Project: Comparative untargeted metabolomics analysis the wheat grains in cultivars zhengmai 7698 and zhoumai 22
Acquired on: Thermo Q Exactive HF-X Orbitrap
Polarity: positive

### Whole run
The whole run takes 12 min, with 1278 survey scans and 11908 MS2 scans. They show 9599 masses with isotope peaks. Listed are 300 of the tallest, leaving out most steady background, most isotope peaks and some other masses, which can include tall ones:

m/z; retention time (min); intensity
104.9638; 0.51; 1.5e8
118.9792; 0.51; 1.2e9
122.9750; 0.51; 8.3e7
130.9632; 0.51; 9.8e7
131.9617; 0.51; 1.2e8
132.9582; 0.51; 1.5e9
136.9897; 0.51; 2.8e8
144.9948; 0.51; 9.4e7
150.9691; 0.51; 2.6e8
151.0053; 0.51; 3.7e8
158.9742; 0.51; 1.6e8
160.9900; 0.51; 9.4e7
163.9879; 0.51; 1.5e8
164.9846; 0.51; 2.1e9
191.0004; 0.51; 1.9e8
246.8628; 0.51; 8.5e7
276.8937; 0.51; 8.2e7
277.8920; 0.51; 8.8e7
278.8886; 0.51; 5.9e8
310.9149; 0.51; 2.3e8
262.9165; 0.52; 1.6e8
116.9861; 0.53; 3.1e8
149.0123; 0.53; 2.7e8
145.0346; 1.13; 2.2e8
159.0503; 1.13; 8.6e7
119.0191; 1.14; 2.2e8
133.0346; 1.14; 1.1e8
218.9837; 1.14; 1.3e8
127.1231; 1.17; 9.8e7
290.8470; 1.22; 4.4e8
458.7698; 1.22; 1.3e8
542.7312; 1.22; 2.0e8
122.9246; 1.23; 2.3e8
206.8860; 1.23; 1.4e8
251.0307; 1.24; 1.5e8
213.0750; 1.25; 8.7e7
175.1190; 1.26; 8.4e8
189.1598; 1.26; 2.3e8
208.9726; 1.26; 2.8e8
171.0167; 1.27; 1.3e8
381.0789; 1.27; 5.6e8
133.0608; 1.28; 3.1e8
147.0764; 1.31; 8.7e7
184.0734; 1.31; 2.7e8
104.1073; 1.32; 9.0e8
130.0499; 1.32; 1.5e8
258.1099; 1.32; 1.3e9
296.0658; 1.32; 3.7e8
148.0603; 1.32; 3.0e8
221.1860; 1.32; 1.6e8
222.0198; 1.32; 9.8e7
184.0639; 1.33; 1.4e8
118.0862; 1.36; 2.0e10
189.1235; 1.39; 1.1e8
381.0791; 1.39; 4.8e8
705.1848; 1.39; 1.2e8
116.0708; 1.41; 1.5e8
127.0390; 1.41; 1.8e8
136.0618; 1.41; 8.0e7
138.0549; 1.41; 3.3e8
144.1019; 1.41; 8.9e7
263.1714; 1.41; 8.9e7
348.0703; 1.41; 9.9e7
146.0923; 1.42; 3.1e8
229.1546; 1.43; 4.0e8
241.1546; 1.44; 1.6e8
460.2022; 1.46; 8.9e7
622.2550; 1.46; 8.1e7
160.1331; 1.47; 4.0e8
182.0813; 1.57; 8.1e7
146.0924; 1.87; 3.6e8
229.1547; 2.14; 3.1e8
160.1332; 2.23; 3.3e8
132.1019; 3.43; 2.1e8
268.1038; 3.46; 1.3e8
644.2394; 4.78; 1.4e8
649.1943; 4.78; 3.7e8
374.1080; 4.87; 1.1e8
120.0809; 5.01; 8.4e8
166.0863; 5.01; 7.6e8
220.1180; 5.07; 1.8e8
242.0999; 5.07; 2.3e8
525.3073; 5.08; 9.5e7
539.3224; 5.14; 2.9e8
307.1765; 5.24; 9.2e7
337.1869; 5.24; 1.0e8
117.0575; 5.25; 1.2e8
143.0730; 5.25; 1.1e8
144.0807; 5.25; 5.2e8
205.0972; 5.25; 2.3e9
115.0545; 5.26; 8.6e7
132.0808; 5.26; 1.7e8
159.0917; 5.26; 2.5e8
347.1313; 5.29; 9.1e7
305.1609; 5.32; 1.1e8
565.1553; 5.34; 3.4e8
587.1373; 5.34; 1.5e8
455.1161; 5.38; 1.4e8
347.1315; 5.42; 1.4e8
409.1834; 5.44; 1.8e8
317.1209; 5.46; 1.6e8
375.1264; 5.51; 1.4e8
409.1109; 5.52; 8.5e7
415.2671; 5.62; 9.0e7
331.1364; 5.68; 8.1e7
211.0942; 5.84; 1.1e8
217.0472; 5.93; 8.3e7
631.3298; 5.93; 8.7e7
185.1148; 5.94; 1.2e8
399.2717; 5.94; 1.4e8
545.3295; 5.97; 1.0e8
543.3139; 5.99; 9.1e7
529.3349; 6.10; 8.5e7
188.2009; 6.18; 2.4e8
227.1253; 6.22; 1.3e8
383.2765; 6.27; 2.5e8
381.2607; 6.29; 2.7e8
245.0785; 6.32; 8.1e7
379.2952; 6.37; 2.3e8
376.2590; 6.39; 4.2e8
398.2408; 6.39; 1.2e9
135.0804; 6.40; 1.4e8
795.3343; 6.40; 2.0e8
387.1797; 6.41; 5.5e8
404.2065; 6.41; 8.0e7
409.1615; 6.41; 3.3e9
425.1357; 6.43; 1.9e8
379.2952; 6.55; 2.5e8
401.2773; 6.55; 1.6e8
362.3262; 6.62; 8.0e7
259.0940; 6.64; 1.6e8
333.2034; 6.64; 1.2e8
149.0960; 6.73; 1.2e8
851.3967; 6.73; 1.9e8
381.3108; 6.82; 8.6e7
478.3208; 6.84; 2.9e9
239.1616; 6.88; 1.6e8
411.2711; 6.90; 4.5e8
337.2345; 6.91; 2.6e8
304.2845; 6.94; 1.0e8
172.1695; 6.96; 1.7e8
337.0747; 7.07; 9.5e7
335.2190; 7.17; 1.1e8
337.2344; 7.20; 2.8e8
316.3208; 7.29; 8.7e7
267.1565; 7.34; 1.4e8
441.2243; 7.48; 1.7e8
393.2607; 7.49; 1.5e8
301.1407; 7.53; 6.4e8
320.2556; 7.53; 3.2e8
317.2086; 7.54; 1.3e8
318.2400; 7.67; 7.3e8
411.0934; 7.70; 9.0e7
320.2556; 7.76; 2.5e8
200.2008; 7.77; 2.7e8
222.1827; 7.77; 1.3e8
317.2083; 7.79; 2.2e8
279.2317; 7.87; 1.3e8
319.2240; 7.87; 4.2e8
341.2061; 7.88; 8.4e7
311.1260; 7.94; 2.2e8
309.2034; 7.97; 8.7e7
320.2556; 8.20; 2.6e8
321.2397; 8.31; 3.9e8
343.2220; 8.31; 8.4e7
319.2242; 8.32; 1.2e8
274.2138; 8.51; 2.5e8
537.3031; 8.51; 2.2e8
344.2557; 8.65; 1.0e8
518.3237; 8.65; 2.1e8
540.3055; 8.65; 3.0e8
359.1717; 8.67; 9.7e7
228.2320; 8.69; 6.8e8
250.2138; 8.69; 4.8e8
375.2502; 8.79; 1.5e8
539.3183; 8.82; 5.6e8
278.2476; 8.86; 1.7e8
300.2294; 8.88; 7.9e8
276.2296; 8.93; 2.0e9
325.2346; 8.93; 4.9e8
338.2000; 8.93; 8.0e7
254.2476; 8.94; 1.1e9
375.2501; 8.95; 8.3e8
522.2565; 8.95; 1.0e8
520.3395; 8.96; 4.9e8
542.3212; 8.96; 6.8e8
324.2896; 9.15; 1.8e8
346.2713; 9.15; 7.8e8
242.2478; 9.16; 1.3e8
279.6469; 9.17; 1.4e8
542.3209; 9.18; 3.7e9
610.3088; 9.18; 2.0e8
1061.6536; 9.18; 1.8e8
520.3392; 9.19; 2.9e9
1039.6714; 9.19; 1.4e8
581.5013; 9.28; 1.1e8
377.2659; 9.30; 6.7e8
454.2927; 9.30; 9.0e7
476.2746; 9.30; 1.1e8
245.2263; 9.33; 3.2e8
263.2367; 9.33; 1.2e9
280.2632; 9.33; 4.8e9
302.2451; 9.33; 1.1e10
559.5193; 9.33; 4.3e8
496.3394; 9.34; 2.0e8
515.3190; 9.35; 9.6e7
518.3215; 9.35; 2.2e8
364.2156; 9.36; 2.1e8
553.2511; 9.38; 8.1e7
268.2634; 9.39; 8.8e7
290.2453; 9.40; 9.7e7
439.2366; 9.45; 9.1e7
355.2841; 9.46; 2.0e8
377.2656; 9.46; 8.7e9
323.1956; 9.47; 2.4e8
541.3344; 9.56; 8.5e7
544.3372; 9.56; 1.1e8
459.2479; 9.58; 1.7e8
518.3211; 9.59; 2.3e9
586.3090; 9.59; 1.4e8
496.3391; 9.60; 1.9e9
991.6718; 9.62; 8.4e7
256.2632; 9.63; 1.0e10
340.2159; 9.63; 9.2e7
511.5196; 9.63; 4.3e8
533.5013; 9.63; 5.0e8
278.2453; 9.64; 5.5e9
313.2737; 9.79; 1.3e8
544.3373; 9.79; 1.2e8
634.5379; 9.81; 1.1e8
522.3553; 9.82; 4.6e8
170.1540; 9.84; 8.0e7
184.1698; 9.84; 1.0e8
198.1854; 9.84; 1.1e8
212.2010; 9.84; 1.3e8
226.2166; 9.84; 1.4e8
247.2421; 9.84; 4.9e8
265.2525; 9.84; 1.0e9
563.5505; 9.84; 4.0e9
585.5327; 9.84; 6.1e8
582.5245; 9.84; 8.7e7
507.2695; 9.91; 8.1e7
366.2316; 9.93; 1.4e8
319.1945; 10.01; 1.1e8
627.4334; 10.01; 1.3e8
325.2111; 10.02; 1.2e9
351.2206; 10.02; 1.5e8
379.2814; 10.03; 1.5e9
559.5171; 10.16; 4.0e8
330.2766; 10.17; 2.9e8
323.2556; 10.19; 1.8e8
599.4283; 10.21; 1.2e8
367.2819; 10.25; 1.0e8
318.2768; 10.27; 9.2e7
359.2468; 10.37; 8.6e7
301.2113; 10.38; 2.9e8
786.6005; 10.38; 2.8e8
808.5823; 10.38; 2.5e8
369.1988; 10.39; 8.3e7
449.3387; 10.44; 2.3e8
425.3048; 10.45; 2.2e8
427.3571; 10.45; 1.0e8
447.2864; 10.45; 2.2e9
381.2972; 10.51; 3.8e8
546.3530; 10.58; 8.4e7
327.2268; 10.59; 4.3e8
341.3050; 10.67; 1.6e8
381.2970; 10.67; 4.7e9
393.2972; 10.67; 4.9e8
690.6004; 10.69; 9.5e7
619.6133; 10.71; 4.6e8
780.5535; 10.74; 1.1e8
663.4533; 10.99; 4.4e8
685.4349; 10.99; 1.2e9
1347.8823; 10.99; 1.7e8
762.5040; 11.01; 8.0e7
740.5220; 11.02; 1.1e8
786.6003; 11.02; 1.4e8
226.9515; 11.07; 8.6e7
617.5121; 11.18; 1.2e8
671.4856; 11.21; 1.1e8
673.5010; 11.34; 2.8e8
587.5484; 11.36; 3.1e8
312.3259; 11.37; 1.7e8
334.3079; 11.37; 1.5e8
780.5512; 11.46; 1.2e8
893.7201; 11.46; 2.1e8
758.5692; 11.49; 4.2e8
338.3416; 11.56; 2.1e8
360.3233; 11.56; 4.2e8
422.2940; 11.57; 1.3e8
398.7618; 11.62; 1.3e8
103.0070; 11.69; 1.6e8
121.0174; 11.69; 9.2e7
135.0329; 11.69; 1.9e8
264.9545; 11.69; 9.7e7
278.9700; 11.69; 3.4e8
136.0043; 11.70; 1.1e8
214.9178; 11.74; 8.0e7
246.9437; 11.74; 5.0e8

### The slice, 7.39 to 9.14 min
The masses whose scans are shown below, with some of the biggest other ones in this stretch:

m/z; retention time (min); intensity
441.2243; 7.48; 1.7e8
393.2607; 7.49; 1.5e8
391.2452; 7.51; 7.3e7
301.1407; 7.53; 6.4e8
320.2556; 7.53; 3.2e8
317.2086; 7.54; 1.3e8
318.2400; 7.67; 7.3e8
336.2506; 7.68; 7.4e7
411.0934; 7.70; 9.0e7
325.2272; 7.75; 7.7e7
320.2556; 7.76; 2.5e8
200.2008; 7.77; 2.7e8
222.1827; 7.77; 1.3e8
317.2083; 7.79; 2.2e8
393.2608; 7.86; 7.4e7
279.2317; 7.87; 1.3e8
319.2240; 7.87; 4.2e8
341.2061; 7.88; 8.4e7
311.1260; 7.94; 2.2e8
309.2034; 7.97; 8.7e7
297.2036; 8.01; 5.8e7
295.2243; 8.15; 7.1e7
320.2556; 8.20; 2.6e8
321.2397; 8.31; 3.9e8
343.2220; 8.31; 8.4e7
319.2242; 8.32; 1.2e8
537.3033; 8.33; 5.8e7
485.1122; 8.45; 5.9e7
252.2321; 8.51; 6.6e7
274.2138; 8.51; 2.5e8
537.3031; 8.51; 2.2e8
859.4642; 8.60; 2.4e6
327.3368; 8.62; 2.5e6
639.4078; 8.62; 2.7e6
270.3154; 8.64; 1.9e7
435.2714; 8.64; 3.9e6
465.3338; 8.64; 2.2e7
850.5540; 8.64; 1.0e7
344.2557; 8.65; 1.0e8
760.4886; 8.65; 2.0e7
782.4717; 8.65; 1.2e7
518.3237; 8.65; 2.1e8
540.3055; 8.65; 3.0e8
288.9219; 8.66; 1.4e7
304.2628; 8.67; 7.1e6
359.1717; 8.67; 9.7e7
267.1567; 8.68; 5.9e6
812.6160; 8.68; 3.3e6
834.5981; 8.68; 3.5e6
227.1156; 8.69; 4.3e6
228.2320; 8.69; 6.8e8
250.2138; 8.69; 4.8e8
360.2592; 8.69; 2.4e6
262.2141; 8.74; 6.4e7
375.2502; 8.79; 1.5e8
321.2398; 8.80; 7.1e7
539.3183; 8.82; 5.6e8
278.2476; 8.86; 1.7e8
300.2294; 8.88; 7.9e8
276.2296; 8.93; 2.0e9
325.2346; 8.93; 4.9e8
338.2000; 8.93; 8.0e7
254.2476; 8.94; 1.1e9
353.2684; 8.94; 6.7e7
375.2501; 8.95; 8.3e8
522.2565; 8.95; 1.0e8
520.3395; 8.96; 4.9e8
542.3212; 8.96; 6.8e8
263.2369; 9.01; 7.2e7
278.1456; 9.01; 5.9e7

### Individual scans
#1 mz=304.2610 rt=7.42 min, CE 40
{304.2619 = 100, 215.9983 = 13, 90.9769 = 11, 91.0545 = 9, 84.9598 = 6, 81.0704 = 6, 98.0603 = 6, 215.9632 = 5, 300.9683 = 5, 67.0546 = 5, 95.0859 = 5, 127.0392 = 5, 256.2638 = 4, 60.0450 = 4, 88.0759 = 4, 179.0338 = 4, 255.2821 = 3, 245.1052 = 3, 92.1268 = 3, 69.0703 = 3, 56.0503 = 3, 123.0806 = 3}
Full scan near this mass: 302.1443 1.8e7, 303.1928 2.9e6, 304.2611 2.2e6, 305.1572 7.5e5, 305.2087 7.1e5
Ion formula C18H35NNaO+; adduct and structure open. Another ion of the same compound would help confirm this.

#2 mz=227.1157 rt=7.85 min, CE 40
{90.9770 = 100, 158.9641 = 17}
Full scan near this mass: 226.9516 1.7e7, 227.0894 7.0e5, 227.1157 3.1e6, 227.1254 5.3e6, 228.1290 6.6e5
Ion formula C12H16N2NaO+; adduct and structure open. Another ion of the same compound would help confirm this. Much of the strong signal is not assigned to this ion. The spectrum may be mixed.

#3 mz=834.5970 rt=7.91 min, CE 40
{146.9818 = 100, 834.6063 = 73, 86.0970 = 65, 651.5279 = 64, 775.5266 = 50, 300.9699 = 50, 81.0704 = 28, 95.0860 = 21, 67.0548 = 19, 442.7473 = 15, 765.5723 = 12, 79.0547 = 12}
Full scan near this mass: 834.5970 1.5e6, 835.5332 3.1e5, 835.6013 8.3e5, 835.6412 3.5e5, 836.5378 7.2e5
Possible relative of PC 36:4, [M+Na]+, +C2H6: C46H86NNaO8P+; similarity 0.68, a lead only. Precursor loses C3H9N to 775.5266. Low-mass fragments fit 95.0860 C7H11+, 86.0970 C5H12N+, 81.0704 C6H9+, 79.0547 C6H7+, 67.0548 C5H7+.

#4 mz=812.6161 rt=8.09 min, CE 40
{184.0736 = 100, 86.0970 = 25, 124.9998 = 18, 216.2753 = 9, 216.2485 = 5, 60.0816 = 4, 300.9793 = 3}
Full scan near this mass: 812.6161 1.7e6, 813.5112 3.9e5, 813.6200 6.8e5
Level 3: PC 38:3 | C46H86NO8P | [M+H]+.
Peak assignments:
- 60.0816 C3H10N+
- 86.0970 C5H12N+
- 124.9998 C2H6O4P+
- 184.0736 C5H15NO4P+

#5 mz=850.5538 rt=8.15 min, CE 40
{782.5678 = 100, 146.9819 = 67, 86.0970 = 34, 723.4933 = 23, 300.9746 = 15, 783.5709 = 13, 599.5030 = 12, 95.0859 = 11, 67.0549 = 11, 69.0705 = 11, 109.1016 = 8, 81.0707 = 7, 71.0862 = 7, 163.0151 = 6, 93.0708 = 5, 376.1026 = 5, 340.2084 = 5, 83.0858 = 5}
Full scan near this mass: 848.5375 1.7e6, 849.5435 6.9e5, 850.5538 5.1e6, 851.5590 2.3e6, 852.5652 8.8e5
Low-mass fragments fit 109.1016 C8H13+, 95.0859 C7H11+, 86.0970 C5H12N+, 81.0707 C6H9+, 71.0862 C5H11+, 69.0705 C5H9+, 67.0549 C5H7+.

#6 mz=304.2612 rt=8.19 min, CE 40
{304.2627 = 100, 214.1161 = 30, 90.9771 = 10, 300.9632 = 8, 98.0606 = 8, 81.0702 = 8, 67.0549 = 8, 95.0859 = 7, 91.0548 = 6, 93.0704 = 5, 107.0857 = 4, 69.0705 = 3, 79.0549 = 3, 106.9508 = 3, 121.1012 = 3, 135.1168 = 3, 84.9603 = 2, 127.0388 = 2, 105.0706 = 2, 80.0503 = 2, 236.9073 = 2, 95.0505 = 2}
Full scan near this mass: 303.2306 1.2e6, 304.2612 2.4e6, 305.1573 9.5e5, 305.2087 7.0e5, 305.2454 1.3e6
Low-mass fragments fit 98.0606 C5H8NO+, 95.0859 C7H11+, 93.0704 C7H9+, 91.0548 C7H7+, 81.0702 C6H9+, 80.0503 C5H6N+, 79.0549 C6H7+, 69.0705 C5H9+, 67.0549 C5H7+.

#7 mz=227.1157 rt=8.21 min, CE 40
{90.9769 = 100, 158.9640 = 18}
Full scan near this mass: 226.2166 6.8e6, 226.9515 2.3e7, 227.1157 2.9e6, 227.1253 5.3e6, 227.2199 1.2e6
Ion formula C12H16N2NaO+; adduct and structure open. Another ion of the same compound would help confirm this. Much of the strong signal is not assigned to this ion. The spectrum may be mixed.

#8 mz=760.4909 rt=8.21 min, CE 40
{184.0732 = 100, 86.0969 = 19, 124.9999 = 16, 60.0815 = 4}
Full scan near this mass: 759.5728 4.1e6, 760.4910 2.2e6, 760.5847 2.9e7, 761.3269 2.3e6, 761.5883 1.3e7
Ion formula probably C41H72NNaO8P+. Estimated probability 0.84. Class: Glycerophospholipids. A better scan would help confirm this. The spectrum may be mixed.
Peak assignments:
- 86.0969 C5H12N+

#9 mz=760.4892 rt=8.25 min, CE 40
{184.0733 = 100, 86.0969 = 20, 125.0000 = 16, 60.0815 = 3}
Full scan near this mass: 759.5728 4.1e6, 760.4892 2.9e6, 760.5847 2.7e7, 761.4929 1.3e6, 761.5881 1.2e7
Ion formula probably C41H72NNaO8P+. Estimated probability 0.85. Class: Glycerophospholipids. A better scan would help confirm this. The spectrum may be mixed.
Peak assignments:
- 86.0969 C5H12N+

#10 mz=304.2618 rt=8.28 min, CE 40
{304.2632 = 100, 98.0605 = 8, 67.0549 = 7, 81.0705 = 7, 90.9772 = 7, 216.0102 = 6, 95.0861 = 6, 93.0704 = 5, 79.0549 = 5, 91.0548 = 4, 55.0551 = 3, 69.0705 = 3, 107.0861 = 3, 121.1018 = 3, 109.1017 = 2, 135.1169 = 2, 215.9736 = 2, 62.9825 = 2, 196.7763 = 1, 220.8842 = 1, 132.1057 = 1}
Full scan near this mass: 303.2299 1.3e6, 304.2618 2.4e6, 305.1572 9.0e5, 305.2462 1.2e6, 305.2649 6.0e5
Low-mass fragments fit 135.1169 C10H15+, 109.1017 C8H13+, 98.0605 C5H8NO+, 95.0861 C7H11+, 93.0704 C7H9+, 91.0548 C7H7+, 81.0705 C6H9+, 79.0549 C6H7+, 69.0705 C5H9+, 67.0549 C5H7+.

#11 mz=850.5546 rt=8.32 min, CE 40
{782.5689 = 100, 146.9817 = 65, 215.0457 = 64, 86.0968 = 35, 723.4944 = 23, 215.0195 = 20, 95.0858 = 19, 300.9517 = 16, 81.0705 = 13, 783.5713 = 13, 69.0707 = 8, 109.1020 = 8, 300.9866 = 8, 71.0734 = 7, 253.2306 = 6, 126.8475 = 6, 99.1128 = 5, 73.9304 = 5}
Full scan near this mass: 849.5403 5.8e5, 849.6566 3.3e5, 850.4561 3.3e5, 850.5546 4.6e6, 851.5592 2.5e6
Low-mass fragments fit 109.1020 C8H13+, 95.0858 C7H11+, 86.0968 C5H12N+, 81.0705 C6H9+.

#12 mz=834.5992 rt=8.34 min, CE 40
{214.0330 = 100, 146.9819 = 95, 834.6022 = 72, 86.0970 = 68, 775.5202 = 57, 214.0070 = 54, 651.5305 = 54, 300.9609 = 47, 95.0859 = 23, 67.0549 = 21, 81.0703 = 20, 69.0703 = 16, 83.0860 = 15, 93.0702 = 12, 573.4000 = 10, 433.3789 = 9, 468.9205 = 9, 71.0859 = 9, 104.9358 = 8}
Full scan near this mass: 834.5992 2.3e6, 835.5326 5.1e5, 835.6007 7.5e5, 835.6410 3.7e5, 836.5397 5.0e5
This mass peaks at the same time as that of scan 4, and the two masses fit one molecule, C46H86NO8P, as [M+H]+ there and [M+Na]+ here. The ion is then C46H86NNaO8P+.
Peak assignments:
- 67.0549 C5H7+
- 69.0703 C5H9+
- 71.0859 C5H11+
- 81.0703 C6H9+
- 83.0860 C6H11+
- 86.0970 C5H12N+
- 93.0702 C7H9+
- 95.0859 C7H11+
- 146.9819 C2H5NaO4P+
- 834.6022 C46H86NNaO8P+ (precursor)

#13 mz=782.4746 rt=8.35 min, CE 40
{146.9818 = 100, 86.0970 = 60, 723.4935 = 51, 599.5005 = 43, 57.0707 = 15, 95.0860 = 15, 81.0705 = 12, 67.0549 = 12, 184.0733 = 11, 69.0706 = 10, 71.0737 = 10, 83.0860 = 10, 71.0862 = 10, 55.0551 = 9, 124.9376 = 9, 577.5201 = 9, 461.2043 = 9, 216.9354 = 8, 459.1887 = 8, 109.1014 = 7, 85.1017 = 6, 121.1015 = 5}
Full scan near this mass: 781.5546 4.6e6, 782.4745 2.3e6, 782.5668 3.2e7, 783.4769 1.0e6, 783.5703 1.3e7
Low-mass fragments fit 109.1014 C8H13+, 95.0860 C7H11+, 86.0970 C5H12N+, 85.1017 C6H13+, 83.0860 C6H11+, 81.0705 C6H9+, 71.0862 C5H11+, 69.0706 C5H9+, 67.0549 C5H7+. The spectrum may be mixed.

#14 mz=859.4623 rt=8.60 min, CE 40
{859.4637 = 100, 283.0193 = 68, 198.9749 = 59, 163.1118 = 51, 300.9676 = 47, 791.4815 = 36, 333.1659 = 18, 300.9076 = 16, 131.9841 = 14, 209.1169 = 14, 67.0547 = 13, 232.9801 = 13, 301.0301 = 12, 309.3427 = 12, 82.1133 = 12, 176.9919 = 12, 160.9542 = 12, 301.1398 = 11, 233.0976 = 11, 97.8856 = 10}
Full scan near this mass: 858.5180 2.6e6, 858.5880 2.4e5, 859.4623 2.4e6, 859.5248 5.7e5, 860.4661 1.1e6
Low-mass fragments fit 163.1118 C11H15O+, 67.0547 C5H7+.

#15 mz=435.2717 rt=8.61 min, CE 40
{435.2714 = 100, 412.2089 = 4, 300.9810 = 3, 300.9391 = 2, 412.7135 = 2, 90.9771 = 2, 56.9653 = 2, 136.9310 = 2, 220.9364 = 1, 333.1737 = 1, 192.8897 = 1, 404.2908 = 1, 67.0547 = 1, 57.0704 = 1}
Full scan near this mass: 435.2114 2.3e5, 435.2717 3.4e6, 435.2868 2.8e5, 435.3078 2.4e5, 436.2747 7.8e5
Low-mass fragments fit 67.0547 C5H7+, 57.0704 C4H9+.

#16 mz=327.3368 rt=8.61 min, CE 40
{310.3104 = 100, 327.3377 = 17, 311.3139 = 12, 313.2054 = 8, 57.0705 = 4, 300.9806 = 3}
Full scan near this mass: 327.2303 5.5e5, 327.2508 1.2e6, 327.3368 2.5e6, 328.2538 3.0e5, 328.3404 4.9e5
C20H43N2O+; most likely C20H42N2O as [M+H]+. No structure assigned. Estimated probability 0.96. Class: Fatty Acyls.
Peak assignments:
- 310.3104 C20H40NO+ (NH3 lost)
- 327.3377 C20H43N2O+ (precursor)

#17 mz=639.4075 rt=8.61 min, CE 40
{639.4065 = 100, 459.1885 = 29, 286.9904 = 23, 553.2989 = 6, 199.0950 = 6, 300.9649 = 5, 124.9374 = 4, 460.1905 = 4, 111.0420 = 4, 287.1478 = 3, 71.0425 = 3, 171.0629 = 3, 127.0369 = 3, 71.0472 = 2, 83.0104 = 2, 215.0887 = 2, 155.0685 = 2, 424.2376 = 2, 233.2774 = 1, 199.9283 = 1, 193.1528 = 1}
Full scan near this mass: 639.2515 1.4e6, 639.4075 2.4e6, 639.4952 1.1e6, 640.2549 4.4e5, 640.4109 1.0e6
C33H60NaO10+; most likely C33H60O10 as [M+Na]+. No structure assigned. The spectrum may be mixed.

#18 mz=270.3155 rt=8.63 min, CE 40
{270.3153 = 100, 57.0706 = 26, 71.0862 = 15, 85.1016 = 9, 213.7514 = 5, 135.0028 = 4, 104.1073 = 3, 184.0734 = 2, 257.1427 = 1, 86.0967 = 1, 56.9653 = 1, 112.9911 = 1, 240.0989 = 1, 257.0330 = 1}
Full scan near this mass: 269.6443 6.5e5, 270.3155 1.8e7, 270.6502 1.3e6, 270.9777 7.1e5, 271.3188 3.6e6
Tentative formulas, best first: C18H40N+, score 0.93. Assuming C18H40N+: fragments: 86.0967 C5H12N+, 85.1016 C6H13+, 71.0862 C5H11+, 57.0706 C4H9+.

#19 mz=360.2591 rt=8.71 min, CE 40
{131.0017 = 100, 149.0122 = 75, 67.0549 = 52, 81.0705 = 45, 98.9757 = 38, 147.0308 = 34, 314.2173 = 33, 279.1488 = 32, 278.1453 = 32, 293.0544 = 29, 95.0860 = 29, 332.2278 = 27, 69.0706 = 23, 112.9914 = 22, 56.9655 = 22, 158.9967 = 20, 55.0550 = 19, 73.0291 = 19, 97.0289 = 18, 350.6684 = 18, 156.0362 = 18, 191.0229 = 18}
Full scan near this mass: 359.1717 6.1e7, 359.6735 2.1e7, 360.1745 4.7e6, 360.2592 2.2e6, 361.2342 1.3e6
Precursor loses C2H6O to 314.2173. Low-mass fragments fit 97.0289 C5H5O2+, 95.0860 C7H11+, 81.0705 C6H9+, 73.0291 C3H5O2+, 69.0706 C5H9+, 67.0549 C5H7+. The spectrum may be mixed.

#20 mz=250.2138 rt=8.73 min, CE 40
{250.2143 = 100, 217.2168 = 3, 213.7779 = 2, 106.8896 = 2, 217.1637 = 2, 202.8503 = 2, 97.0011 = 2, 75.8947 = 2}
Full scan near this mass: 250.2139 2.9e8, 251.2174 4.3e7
Ion formula C14H29NNaO+; adduct and structure open. Another ion of the same compound would help confirm this.

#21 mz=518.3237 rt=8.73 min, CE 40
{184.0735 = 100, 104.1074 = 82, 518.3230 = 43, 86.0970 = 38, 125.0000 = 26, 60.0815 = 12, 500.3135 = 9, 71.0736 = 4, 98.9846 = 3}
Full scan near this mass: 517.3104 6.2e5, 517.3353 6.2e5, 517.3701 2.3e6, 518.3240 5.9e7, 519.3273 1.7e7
Level 3: LPC 18:3 | C26H48NO7P | [M+H]+.
Peak assignments:
- 60.0815 C3H10N+
- 86.0970 C5H12N+
- 104.1074 C5H14NO+
- 125.0000 C2H6O4P+
- 184.0735 C5H15NO4P+
- 500.3135 C26H47NO6P+ (H2O lost)
- 518.3230 C26H49NO7P+ (precursor)

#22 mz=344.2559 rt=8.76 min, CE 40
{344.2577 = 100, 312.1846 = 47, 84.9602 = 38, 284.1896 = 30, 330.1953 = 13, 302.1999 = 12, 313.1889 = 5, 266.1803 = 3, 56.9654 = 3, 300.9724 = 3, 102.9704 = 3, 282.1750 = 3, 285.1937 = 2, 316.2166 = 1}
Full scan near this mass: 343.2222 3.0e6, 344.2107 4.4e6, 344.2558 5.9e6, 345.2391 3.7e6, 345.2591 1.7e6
Ion formula C20H35NNaO2+; adduct and structure open. Another ion of the same compound would help confirm this. Much of the strong signal is not assigned to this ion.

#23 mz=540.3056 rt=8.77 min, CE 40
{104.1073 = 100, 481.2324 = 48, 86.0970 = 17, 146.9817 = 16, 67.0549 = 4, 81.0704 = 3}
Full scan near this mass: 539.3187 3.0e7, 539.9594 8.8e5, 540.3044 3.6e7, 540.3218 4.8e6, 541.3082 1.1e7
Comes out with scan 21, and the two masses fit one molecule, C26H48NO7P, as [M+H]+ there and [M+Na]+ here. So this ion is probably C26H48NNaO7P+.
Peak assignments:
- 86.0970 C5H12N+
- 104.1073 C5H14NO+
- 146.9817 C2H5NaO4P+
- 481.2324 C23H39NaO7P+ (C3H9N lost)

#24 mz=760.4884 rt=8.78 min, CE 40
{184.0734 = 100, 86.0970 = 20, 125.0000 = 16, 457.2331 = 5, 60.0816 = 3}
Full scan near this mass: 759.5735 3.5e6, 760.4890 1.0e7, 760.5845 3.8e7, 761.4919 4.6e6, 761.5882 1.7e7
Ion formula probably C41H72NNaO8P+. Estimated probability 0.85. Class: Glycerophospholipids. A better scan would help confirm this. The spectrum may be mixed.
Peak assignments:
- 86.0970 C5H12N+
- 457.2331 C21H39NaO7P+

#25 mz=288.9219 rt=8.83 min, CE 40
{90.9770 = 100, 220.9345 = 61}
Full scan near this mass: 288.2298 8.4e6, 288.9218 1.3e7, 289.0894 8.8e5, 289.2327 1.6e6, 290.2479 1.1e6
Likely inorganic or metal-containing ion. A better scan would help confirm this. Estimated probability 0.78.

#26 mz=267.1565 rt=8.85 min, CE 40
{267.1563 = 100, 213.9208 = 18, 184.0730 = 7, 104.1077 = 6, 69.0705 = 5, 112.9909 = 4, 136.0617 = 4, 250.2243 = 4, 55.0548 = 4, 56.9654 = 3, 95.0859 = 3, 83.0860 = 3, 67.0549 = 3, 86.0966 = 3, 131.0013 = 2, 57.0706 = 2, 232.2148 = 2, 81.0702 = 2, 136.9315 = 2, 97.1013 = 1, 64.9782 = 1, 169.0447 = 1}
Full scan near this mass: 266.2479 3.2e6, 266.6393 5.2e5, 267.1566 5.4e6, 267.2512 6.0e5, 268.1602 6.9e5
Low-mass fragments fit 104.1077 C5H14NO+, 97.1013 C7H13+, 95.0859 C7H11+, 86.0966 C5H12N+, 83.0860 C6H11+, 81.0702 C6H9+, 69.0705 C5H9+, 67.0549 C5H7+, 57.0706 C4H9+, 55.0548 C4H7+.

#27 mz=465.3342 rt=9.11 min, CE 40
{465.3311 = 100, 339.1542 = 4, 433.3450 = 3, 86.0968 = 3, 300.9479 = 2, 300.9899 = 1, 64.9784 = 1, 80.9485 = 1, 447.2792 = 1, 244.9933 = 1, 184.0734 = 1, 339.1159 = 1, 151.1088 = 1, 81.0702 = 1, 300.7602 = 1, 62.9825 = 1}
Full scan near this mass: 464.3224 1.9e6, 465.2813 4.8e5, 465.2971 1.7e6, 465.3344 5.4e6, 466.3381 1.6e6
Low-mass fragments fit 86.0968 C5H12N+, 81.0702 C6H9+.

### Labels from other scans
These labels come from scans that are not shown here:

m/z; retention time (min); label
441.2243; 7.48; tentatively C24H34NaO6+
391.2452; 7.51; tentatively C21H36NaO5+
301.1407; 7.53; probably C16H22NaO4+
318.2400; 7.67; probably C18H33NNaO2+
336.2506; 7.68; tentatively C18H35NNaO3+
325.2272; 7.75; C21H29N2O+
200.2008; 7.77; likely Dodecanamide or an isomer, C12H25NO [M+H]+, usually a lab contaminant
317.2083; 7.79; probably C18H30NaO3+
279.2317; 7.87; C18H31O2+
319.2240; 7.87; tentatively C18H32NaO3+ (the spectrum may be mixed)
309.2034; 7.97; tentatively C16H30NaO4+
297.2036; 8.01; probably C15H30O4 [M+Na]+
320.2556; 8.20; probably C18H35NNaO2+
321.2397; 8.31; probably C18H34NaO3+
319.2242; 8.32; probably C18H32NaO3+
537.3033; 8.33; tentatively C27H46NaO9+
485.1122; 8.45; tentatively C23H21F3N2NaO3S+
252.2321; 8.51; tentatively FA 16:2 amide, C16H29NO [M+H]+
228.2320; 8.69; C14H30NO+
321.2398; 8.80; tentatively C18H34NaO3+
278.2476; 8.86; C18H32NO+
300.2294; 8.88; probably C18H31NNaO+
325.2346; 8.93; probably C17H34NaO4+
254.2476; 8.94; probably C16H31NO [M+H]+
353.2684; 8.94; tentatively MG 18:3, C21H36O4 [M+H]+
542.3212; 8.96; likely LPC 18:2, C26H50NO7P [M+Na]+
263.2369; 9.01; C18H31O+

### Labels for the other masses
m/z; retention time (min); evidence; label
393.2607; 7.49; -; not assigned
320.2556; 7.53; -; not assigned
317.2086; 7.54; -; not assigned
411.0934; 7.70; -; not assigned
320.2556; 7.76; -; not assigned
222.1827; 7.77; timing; probably [M+Na]+ of the molecule that gives 200.2008 (likely Dodecanamide or an isomer), usually a lab contaminant
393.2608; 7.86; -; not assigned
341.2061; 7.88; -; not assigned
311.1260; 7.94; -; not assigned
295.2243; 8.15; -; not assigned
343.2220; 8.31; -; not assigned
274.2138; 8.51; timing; probably [M+Na]+ of the molecule that gives 252.2321 (tentatively FA 16:2 amide)
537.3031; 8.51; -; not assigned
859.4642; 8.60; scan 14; not assigned
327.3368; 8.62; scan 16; probably C20H42N2O [M+H]+
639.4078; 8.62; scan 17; probably C33H60O10 [M+Na]+ (the spectrum may be mixed)
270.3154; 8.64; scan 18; not assigned
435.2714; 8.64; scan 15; not assigned
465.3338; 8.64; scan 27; not assigned
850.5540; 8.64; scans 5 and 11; not assigned
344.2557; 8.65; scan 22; probably C20H35NNaO2+ (the spectrum may be mixed)
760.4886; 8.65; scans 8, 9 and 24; tentatively C41H72NNaO8P+ (the spectrum may be mixed)
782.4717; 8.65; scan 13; not assigned
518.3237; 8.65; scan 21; LPC 18:3, C26H48NO7P [M+H]+
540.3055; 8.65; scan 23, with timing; probably [M+Na]+ of the molecule that gives 518.3237 (LPC 18:3)
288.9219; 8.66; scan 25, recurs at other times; probably an inorganic or metal-containing ion (perhaps background, or a peak's tail)
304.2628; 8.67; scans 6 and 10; not assigned
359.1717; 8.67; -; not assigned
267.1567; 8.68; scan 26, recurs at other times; not assigned (perhaps background, or a peak's tail)
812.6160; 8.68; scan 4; PC 38:3, C46H86NO8P [M+H]+
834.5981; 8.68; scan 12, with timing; probably [M+Na]+ of the molecule that gives 812.6160 (PC 38:3)
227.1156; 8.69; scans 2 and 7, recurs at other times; probably C12H16N2NaO+ (the spectrum may be mixed) (perhaps background, or a peak's tail)
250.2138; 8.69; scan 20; probably C14H29NNaO+
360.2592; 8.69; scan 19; not assigned
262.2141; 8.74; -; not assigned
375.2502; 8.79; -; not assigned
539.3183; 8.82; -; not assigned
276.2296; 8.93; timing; probably [M+Na]+ of the molecule that gives 254.2476 (C16H31NO)
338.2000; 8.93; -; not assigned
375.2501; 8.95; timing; probably [M+Na]+ of the molecule that gives 353.2684 (tentatively MG 18:3)
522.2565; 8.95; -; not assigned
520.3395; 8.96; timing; probably [M+H]+ of the molecule that gives 542.3212 (likely LPC 18:2)
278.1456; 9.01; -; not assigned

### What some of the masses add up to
- At 7.77 min, 2 masses probably come from one molecule, likely Dodecanamide or an isomer (C12H25NO), usually a lab contaminant: 200.2008 [M+H]+ and 222.1827 [M+Na]+.
- At 8.51 min, 2 masses probably come from one molecule, tentatively FA 16:2 amide (C16H29NO): 252.2321 [M+H]+ and 274.2138 [M+Na]+.
- At 8.65 min, 2 masses probably come from one molecule, LPC 18:3 (C26H48NO7P): 518.3237 [M+H]+ and 540.3055 [M+Na]+.
- At 8.68 min, 2 masses probably come from one molecule, PC 38:3 (C46H86NO8P): 812.6160 [M+H]+ and 834.5981 [M+Na]+.
- At 8.94 min, 2 masses probably come from one molecule, tentatively MG 18:3 (C21H36O4): 353.2684 [M+H]+ and 375.2501 [M+Na]+.
- At 8.94 min, 2 masses probably come from one molecule, C16H31NO: 254.2476 [M+H]+ and 276.2296 [M+Na]+.
- At 8.96 min, 2 masses probably come from one molecule, likely LPC 18:2 (C26H50NO7P): 542.3212 [M+Na]+ and 520.3395 [M+H]+.